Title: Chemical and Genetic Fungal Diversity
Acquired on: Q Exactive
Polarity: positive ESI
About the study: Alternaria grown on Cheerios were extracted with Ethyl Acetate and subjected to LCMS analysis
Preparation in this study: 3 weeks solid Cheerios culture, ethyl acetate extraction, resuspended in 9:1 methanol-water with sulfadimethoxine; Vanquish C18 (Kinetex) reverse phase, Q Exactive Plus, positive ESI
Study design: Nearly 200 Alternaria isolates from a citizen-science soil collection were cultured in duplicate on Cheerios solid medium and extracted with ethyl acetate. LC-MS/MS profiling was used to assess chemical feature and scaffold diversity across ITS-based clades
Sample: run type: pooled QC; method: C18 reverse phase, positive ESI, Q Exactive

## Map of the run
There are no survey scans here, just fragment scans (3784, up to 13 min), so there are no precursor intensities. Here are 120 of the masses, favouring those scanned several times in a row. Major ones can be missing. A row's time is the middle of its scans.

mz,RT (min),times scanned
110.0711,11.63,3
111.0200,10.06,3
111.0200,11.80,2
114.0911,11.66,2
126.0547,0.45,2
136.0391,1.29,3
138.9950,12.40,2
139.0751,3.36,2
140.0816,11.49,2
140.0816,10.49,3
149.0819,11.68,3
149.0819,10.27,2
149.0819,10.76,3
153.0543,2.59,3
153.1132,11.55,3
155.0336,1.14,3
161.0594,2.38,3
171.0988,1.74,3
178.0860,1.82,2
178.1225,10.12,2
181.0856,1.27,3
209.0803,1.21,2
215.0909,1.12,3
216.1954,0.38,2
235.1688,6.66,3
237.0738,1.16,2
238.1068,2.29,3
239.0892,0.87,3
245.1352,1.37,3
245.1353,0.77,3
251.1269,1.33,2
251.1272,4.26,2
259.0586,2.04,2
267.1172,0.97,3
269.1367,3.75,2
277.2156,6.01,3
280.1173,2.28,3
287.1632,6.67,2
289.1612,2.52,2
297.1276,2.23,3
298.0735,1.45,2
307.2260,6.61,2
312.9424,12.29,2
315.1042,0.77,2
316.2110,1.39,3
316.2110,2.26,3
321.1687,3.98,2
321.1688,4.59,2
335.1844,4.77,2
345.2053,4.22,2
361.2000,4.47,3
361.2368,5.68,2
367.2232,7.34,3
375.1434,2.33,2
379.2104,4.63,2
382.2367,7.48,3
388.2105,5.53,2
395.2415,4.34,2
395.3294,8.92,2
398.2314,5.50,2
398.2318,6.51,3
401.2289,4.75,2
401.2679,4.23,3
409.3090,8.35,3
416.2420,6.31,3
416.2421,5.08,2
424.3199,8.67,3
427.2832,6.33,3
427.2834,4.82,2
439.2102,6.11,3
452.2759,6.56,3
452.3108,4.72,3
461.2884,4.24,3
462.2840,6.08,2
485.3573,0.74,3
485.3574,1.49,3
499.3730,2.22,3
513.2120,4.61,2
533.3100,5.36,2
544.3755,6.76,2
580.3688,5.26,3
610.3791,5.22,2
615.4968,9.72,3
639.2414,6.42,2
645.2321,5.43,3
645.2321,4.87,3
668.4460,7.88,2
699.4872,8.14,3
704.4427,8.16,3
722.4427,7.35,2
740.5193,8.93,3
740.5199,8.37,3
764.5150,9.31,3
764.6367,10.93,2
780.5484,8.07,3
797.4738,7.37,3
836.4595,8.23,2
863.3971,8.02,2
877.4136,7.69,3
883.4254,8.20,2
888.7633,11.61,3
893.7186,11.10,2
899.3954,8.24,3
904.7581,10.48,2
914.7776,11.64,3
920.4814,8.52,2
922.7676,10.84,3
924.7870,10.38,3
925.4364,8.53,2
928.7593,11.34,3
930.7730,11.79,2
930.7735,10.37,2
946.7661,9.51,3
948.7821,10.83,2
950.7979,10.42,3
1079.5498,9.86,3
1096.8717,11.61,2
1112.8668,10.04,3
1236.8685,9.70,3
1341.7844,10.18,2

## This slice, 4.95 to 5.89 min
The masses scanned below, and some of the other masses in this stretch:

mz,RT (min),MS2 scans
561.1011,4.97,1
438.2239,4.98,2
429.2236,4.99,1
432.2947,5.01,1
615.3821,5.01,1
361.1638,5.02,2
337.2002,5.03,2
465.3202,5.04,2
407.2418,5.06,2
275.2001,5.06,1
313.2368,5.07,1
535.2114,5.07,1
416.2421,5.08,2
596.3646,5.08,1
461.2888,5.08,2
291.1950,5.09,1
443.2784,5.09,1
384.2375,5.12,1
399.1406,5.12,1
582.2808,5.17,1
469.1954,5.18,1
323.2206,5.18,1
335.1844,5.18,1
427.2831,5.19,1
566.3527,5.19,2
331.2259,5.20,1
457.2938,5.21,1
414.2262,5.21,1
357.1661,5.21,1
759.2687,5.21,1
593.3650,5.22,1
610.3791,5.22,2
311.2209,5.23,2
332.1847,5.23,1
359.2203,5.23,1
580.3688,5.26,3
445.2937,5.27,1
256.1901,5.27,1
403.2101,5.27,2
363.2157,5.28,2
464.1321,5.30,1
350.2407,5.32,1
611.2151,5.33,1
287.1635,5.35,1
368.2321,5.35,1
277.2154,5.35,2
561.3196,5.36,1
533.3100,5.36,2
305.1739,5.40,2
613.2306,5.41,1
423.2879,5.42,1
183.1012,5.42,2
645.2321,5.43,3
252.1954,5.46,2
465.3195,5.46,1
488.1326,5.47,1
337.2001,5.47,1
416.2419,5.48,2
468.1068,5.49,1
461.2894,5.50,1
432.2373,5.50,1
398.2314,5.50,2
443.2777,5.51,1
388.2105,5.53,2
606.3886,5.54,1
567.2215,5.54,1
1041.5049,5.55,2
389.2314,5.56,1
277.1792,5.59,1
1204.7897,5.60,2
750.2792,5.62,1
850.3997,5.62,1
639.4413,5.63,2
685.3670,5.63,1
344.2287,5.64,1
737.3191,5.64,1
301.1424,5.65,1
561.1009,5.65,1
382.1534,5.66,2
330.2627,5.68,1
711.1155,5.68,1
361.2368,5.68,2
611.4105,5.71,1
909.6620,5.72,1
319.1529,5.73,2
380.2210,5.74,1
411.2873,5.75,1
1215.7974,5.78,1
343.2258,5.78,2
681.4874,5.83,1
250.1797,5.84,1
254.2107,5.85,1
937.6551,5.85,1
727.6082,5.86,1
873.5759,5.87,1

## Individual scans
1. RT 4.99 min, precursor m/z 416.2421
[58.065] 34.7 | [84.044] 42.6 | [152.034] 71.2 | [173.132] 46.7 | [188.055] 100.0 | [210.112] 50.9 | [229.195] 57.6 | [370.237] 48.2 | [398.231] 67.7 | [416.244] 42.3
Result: Ion C24H34NO5+, likely [M+H]+ of C24H33NO5; structure open.
Peak assignments: 416.244 precursor; 398.231 C24H32NO4+; 370.237 C23H32NO3+; 229.195 C17H25+; 210.112 C11H16NO3+; 188.055 C7H10NO5+; 173.132 C13H17+; 152.034 C7H6NO3+; 84.044 C4H6NO+; 58.065 C3H8N+

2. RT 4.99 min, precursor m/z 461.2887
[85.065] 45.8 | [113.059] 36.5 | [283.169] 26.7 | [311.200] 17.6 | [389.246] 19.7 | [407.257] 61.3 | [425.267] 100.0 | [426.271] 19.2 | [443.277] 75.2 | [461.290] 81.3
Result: The ion is C27H41O6+.
Peak assignments: 461.290 precursor; 443.277 C27H39O5+; 425.267 C27H37O4+; 407.257 C27H35O3+; 389.246 C27H33O2+; 311.200 C21H27O2+; 283.169 C19H23O2+; 113.059 C6H9O2+; 85.065 C5H9O+

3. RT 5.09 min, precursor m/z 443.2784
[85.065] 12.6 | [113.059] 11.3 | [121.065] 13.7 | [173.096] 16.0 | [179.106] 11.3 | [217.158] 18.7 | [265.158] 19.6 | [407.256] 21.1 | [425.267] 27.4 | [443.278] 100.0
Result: The ion is C27H39O5+.
Peak assignments: 443.278 precursor; 425.267 C27H37O4+; 407.256 C27H35O3+; 265.158 C19H21O+; 217.158 C15H21O+; 179.106 C11H15O2+; 173.096 C12H13O+; 121.065 C8H9O+; 113.059 C6H9O2+; 85.065 C5H9O+

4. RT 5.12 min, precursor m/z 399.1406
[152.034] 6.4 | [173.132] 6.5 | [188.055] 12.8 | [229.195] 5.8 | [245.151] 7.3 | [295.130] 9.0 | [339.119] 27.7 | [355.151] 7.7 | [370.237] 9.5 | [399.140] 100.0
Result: Ion C20H24NaO7+, likely [M+Na]+ of C20H24O7; structure open.

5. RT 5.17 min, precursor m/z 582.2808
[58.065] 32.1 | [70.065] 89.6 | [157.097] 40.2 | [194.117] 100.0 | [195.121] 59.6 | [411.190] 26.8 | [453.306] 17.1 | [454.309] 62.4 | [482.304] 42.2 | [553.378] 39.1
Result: Best ion formula, uncertain: C31H40N3O8+. Another ion of the same compound would help confirm this.
Peak assignments: 411.190 C23H27N2O5+; 194.117 C11H16NO2+; 157.097 C7H13N2O2+; 70.065 C4H8N+; 58.065 C3H8N+

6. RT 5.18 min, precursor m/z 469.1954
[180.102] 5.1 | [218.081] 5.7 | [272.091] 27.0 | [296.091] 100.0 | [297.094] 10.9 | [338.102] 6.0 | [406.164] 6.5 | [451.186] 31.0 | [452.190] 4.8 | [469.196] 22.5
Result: Ion C25H29N2O7+, likely [M+H]+ of C25H28N2O7; structure open.
Peak assignments: 469.196 precursor; 451.186 C25H27N2O6+; 406.164 C24H24NO5+; 338.102 C19H16NO5+; 296.091 C17H14NO4+; 272.091 C15H14NO4+; 218.081 C12H12NO3+; 180.102 C10H14NO2+

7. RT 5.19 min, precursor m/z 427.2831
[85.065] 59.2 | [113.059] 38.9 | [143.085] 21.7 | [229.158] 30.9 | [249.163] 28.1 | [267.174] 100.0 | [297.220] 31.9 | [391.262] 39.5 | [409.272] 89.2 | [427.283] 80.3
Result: The ion is C27H39O4+.
Peak assignments: 427.283 precursor; 409.272 C27H37O3+; 391.262 C27H35O2+; 297.220 C21H29O+; 267.174 C19H23O+; 249.163 C19H21+; 229.158 C16H21O+; 143.085 C11H11+; 113.059 C6H9O2+; 85.065 C5H9O+

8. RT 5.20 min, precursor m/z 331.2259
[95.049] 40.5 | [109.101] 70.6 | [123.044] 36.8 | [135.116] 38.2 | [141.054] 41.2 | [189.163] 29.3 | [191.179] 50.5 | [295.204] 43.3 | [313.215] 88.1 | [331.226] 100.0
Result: The ion is C21H31O3+. Class: Prenol lipids.
Peak assignments: 331.226 precursor; 313.215 C21H29O2+; 295.204 C21H27O+; 191.179 C14H23+; 189.163 C14H21+; 141.054 C7H9O3+; 135.116 C10H15+; 123.044 C7H7O2+; 109.101 C8H13+; 95.049 C6H7O+

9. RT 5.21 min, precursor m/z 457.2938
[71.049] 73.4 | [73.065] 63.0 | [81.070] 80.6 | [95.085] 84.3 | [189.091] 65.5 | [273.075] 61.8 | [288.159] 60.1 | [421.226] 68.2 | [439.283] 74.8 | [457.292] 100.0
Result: Best ion formula, uncertain: C28H41O5+.
Peak assignments: 457.292 precursor; 439.283 C28H39O4+; 273.075 C15H13O5+; 189.091 C12H13O2+; 95.085 C7H11+; 81.070 C6H9+; 73.065 C4H9O+; 71.049 C4H7O+

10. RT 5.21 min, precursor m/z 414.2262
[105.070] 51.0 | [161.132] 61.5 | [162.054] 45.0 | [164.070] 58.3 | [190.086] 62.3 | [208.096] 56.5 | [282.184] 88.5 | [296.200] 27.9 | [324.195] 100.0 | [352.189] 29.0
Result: The ion is C24H32NO5+.
Peak assignments: 352.189 C22H26NO3+; 324.195 C21H26NO2+; 296.200 C20H26NO+; 282.184 C19H24NO+; 208.096 C11H14NO3+; 190.086 C11H12NO2+; 164.070 C9H10NO2+; 162.054 C9H8NO2+; 161.132 C12H17+; 105.070 C8H9+

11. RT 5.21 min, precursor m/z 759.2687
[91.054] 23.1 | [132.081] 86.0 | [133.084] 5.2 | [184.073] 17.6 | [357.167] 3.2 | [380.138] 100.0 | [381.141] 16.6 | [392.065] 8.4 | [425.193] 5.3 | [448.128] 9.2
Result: [2M+H]+ of C24H17N3O2; best candidate, uncertain: Benzomalvin B, CN1C(=O)c2ccccc2-n2c(nc3ccccc3c2=O)C1=Cc1ccccc1. Another ion of the same compound would help confirm this.
Peak assignments: 448.128 C27H18N3O4+; 380.138 C24H18N3O2+; 132.081 C9H10N+; 91.054 C7H7+

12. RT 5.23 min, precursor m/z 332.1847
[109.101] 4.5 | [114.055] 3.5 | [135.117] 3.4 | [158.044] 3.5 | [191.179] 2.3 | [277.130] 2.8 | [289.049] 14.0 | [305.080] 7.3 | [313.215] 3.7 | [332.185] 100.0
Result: Best ion formula, uncertain: C19H26NO4+.
Peak assignments: 332.185 precursor; 277.130 C15H19NO4+•; 191.179 C14H23+; 158.044 C6H8NO4+; 135.117 C10H15+; 114.055 C5H8NO2+; 109.101 C8H13+

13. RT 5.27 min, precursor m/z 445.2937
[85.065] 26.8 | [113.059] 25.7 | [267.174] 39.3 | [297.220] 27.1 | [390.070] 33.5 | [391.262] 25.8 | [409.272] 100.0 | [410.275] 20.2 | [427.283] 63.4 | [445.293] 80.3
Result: The ion is C27H41O5+.
Peak assignments: 445.293 precursor; 427.283 C27H39O4+; 409.272 C27H37O3+; 391.262 C27H35O2+; 297.220 C21H29O+; 267.174 C19H23O+; 113.059 C6H9O2+; 85.065 C5H9O+

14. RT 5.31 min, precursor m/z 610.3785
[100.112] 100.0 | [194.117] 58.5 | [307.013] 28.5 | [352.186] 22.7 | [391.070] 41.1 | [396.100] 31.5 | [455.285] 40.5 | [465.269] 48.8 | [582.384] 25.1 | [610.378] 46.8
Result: Ion C30H52N5O8+, likely [M+H]+ of C30H51N5O8; structure open. Class: Peptidomimetics. A better scan would help confirm this.
Peak assignments: 610.378 precursor; 582.384 C29H52N5O7+; 465.269 C23H37N4O6+; 455.285 C22H39N4O6+; 352.186 C17H26N3O5+; 194.117 C11H16NO2+; 100.112 C6H14N+

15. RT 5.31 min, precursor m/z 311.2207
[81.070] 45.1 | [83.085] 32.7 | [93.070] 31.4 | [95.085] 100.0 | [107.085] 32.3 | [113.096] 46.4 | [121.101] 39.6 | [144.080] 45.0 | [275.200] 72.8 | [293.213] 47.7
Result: The ion is C18H31O4+. Class: Fatty Acyls.
Peak assignments: 275.200 C18H27O2+; 121.101 C9H13+; 113.096 C7H13O+; 107.085 C8H11+; 95.085 C7H11+; 93.070 C7H9+; 83.085 C6H11+; 81.070 C6H9+

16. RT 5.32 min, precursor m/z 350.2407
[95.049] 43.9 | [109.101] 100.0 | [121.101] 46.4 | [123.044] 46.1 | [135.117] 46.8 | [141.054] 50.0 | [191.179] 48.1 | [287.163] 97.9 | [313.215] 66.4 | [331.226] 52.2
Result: Fragments with one fitting formula: 141.054 C7H9O3+, 135.117 C10H15+, 123.044 C7H7O2+, 121.101 C9H13+, 109.101 C8H13+, 95.049 C6H7O+.

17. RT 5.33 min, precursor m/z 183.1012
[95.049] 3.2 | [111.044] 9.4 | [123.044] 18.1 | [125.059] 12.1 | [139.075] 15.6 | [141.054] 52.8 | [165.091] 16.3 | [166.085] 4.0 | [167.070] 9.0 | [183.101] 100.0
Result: Ion C10H15O3+, likely [M+H]+ of C10H14O3; structure open.
Peak assignments: 183.101 precursor; 167.070 C9H11O3+; 165.091 C10H13O2+; 141.054 C7H9O3+; 139.075 C8H11O2+; 125.059 C7H9O2+; 123.044 C7H7O2+; 111.044 C6H7O2+; 95.049 C6H7O+

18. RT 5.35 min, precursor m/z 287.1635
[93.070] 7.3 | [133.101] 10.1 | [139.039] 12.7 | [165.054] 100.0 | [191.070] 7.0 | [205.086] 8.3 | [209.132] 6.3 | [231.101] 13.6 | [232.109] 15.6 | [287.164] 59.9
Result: The ion is C18H23O3+.
Peak assignments: 287.164 precursor; 232.109 C14H16O3+•; 231.101 C14H15O3+; 209.132 C16H17+; 205.086 C12H13O3+; 191.070 C11H11O3+; 165.054 C9H9O3+; 139.039 C7H7O3+; 133.101 C10H13+; 93.070 C7H9+

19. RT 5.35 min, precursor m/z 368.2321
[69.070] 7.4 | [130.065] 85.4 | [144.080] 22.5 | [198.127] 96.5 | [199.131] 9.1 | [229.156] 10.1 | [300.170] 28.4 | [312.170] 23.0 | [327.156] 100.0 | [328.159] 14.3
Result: Ion C22H30N3O2+, likely [M+H]+ of C22H29N3O2; structure open.
Peak assignments: 312.170 C18H22N3O2+; 300.170 C17H22N3O2+; 198.127 C14H16N+; 144.080 C10H10N+; 130.065 C9H8N+; 69.070 C5H9+
Structure candidates for C22H29N3O2 [M+H]+, most likely first: Brevicompanine B, C=CC(C)(C)C12CC3C(=O)NC(CC(C)C)C(=O)N3C1Nc1ccccc12, p=0.17; CC(C)=CCC12CC3C(=O)NC(CC(C)C)C(=O)N3C1Nc1ccccc12, p=0.13; CC(C)=CCc1[nH]c2ccccc2c1CC1NC(=O)C(CC(C)C)NC1=O, p=0.06; CC(C)=CCn1cc(CC2NC(=O)C(CC(C)C)NC2=O)c2ccccc21 (in silico), p=0.03; other, p=0.61

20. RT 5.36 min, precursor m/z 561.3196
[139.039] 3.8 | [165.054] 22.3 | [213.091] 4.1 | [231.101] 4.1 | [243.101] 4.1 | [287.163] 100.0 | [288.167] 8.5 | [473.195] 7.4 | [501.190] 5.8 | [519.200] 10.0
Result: Candidate ion formulas, none certain: C35H45O6+ 0.32.

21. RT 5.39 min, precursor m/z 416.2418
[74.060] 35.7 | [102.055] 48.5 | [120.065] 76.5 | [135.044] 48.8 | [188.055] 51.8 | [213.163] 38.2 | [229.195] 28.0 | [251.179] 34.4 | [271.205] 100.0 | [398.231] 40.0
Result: The ion is C24H34NO5+.
Peak assignments: 398.231 C24H32NO4+; 271.205 C19H27O+; 251.179 C19H23+; 229.195 C17H25+; 213.163 C16H21+; 188.055 C7H10NO5+; 135.044 C8H7O2+; 120.065 C4H10NO3+; 102.055 C4H8NO2+; 74.060 C3H8NO+

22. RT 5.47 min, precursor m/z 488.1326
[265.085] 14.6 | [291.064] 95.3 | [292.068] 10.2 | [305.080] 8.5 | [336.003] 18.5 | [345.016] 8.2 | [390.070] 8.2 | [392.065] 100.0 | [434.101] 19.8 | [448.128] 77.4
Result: Ion C27H22NO8+, likely [M+H]+ of C27H21NO8; structure open.

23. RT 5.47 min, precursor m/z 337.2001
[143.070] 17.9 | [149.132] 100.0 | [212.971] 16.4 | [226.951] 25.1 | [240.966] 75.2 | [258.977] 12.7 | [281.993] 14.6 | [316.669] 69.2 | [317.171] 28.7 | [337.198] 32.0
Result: Best ion formula, uncertain: C19H29O5+. A better scan would help confirm this. Much of the strong signal is not assigned to this ion.

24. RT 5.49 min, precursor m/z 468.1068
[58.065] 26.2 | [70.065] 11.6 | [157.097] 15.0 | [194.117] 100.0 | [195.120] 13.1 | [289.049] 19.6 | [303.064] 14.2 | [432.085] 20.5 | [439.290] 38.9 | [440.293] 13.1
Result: Ion C27H18NO7+, likely [M+H]+ of C27H17NO7; structure open.

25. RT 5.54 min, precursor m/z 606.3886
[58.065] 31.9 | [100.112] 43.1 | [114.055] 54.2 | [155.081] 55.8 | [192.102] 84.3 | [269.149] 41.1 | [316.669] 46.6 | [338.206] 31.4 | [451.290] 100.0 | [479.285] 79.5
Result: Fragments with one fitting formula: 155.081 C7H11N2O2+, 114.055 C5H8NO2+, 100.112 C6H14N+, 58.065 C3H8N+.

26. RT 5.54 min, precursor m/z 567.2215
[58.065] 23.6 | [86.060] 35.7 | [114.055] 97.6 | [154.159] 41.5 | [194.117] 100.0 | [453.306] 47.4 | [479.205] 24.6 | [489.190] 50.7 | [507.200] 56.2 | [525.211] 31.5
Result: Precursor loses C2H2O to 525.211, C2H4O2 to 507.200. Fragments with one fitting formula: 154.159 C10H20N+, 114.055 C5H8NO2+, 86.060 C4H8NO+, 58.065 C3H8N+.

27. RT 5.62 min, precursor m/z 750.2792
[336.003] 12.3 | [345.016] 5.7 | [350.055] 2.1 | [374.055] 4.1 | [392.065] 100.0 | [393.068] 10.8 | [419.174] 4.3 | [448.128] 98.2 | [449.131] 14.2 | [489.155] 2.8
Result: Candidate ion formulas, none certain: C32H48NO19+ 0.86. If right, neutral C32H44O19, [M+NH4]+. Under C32H48NO19+: peaks explained: 448.128 C14H26NO15+, 419.174 C15H31O13+, 392.065 C10H18NO15+, 374.055 C10H16NO14+.

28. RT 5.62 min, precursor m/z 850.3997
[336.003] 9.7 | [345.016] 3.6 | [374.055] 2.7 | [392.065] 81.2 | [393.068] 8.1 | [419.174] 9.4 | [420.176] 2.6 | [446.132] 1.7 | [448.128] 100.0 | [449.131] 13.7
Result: Best ion formula, uncertain: C46H60NO14+. Another ion of the same compound would help confirm this.

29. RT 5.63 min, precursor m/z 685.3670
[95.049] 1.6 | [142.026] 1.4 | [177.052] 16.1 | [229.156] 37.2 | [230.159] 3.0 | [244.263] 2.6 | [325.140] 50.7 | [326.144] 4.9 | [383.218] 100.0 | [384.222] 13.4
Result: Not annotated.

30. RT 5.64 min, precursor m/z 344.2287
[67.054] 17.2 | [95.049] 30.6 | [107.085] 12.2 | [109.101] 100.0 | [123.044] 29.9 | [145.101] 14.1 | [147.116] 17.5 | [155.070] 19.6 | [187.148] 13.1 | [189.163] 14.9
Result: Best ion formula, uncertain: C22H31O3+. What was isolated is the M+1 isotope of that ion.

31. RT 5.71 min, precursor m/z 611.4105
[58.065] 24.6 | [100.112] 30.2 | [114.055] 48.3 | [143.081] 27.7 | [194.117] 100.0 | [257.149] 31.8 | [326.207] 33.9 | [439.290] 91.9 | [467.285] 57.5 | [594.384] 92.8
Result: Ion C30H55N6O7+, likely [M+NH4]+ of C30H51N5O7; structure open. Class: Peptidomimetics.
Peak assignments: 594.384 C30H52N5O7+; 467.285 C23H39N4O6+; 439.290 C22H39N4O5+; 326.207 C16H28N3O4+; 257.149 C12H21N2O4+; 194.117 C11H16NO2+; 143.081 C6H11N2O2+; 114.055 C5H8NO2+; 100.112 C6H14N+; 58.065 C3H8N+

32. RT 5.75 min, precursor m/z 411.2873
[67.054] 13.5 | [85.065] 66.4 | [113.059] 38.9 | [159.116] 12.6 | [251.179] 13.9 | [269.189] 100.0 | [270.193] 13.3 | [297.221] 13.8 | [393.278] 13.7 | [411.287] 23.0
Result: Best ion formula, uncertain: C27H39O3+. Another ion of the same compound would help confirm this.
Peak assignments: 411.287 precursor; 393.278 C27H37O2+; 297.221 C21H29O+; 269.189 C19H25O+; 251.179 C19H23+; 159.116 C12H15+; 113.059 C6H9O2+; 85.065 C5H9O+; 67.054 C5H7+

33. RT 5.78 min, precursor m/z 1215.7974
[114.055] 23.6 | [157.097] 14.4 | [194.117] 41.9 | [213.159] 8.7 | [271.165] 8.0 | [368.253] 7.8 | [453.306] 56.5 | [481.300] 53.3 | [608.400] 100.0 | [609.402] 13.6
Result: The ion is C62H107N10O14+.
Peak assignments: 368.253 C19H34N3O4+; 271.165 C13H23N2O4+; 213.159 C11H21N2O2+; 194.117 C11H16NO2+; 157.097 C7H13N2O2+; 114.055 C5H8NO2+

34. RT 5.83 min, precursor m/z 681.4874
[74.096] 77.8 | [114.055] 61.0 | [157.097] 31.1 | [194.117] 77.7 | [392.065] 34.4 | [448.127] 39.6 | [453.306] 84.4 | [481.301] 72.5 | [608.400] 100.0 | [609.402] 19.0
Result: Best ion formula, uncertain: C35H65N6O7+.
Peak assignments: 608.400 C31H54N5O7+; 481.301 C24H41N4O6+; 453.306 C23H41N4O5+; 194.117 C11H16NO2+; 157.097 C7H13N2O2+; 114.055 C5H8NO2+; 74.096 C4H12N+

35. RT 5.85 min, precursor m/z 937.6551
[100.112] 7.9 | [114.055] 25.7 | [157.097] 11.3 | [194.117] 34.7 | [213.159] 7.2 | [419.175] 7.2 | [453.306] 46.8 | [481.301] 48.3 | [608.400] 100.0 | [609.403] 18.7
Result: Fragments with one fitting formula: 157.097 C7H13N2O2+, 114.055 C5H8NO2+, 100.112 C6H14N+.

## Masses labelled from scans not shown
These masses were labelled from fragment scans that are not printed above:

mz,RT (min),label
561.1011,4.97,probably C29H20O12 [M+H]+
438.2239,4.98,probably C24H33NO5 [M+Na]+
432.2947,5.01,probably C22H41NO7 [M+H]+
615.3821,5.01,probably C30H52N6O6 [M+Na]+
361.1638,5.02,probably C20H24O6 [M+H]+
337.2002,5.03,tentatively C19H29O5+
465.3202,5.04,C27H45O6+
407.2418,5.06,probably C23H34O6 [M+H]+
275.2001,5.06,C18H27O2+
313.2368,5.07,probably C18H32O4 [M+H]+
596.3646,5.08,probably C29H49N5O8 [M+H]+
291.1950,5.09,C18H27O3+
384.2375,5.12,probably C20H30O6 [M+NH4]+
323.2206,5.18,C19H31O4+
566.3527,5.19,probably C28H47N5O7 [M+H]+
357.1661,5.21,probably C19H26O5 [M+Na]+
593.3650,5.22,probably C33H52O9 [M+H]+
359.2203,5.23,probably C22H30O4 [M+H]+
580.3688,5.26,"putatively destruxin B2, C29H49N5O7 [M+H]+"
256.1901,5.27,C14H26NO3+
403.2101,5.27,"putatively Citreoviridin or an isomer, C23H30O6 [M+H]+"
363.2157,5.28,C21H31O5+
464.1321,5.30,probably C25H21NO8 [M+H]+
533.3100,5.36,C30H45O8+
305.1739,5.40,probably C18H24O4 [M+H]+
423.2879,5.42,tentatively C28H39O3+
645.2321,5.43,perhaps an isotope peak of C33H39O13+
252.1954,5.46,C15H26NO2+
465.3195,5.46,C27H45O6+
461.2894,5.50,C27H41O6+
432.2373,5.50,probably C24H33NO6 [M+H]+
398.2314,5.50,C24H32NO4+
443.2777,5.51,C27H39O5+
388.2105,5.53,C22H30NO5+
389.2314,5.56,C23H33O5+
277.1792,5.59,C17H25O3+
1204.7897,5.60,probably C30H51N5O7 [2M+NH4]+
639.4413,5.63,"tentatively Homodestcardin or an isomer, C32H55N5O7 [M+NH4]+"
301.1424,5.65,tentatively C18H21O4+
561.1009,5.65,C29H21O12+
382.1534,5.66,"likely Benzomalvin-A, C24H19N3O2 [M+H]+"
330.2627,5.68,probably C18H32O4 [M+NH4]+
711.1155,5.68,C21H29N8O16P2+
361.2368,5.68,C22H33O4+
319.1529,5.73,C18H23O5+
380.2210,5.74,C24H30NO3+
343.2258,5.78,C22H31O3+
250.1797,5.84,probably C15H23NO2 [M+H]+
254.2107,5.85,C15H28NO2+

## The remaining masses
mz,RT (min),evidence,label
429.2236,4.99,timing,probably [M+Na]+ of the molecule that gives 407.2418 (C23H34O6)
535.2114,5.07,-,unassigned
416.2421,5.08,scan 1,probably C24H33NO5 [M+H]+
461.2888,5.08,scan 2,C27H41O6+
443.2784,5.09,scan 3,C27H39O5+
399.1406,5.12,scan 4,probably C20H24O7 [M+Na]+
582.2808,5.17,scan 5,tentatively C31H40N3O8+
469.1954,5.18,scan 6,probably C25H28N2O7 [M+H]+
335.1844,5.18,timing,probably [M+H]+ of the molecule that gives 357.1661 (C19H26O5)
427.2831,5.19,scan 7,C27H39O4+
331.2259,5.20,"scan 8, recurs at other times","C21H31O3+ (perhaps background, or a peak's tail)"
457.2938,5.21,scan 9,tentatively C28H41O5+
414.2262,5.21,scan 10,C24H32NO5+
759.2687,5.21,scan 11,"tentatively Benzomalvin B, C24H17N3O2 [2M+H]+"
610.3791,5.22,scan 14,probably C30H51N5O8 [M+H]+
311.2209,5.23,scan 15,C18H31O4+
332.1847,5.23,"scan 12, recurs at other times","tentatively C19H26NO4+ (perhaps background, or a peak's tail)"
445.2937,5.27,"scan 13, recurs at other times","C27H41O5+ (perhaps background, or a peak's tail)"
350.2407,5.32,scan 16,unassigned
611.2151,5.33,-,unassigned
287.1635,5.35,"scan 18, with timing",probably [M+H-H2O]+ of the molecule that gives 305.1739 (C18H24O4)
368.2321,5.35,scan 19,probably C22H29N3O2 [M+H]+
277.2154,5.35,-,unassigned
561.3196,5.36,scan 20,unassigned
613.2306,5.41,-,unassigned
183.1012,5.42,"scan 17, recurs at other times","probably C10H14O3 [M+H]+ (perhaps background, or a peak's tail)"
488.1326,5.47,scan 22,probably C27H21NO8 [M+H]+
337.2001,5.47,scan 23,tentatively C19H29O5+ (the spectrum may be mixed)
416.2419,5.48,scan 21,C24H34NO5+
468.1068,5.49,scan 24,probably C27H17NO7 [M+H]+
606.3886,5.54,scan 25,unassigned
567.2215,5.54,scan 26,unassigned
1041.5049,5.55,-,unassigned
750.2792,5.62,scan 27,unassigned
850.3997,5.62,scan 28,tentatively C46H60NO14+
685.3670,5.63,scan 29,unassigned
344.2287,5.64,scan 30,perhaps an isotope peak of C22H31O3+
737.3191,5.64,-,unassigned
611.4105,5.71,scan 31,probably C30H51N5O7 [M+NH4]+
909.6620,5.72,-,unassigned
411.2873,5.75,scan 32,tentatively C27H39O3+
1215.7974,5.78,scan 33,C62H107N10O14+
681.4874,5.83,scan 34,tentatively C35H65N6O7+
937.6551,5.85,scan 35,unassigned
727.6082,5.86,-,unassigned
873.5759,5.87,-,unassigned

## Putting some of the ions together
- At 5.06 min, 2 masses probably come from one molecule, C23H34O6: 407.2418 [M+H]+ and 429.2236 [M+Na]+.
- At 5.21 min, 2 masses probably come from one molecule, C19H26O5: 357.1661 [M+Na]+ and 335.1844 [M+H]+.
- At 5.40 min, 2 masses probably come from one molecule, C18H24O4: 305.1739 [M+H]+ and 287.1635 [M+H-H2O]+.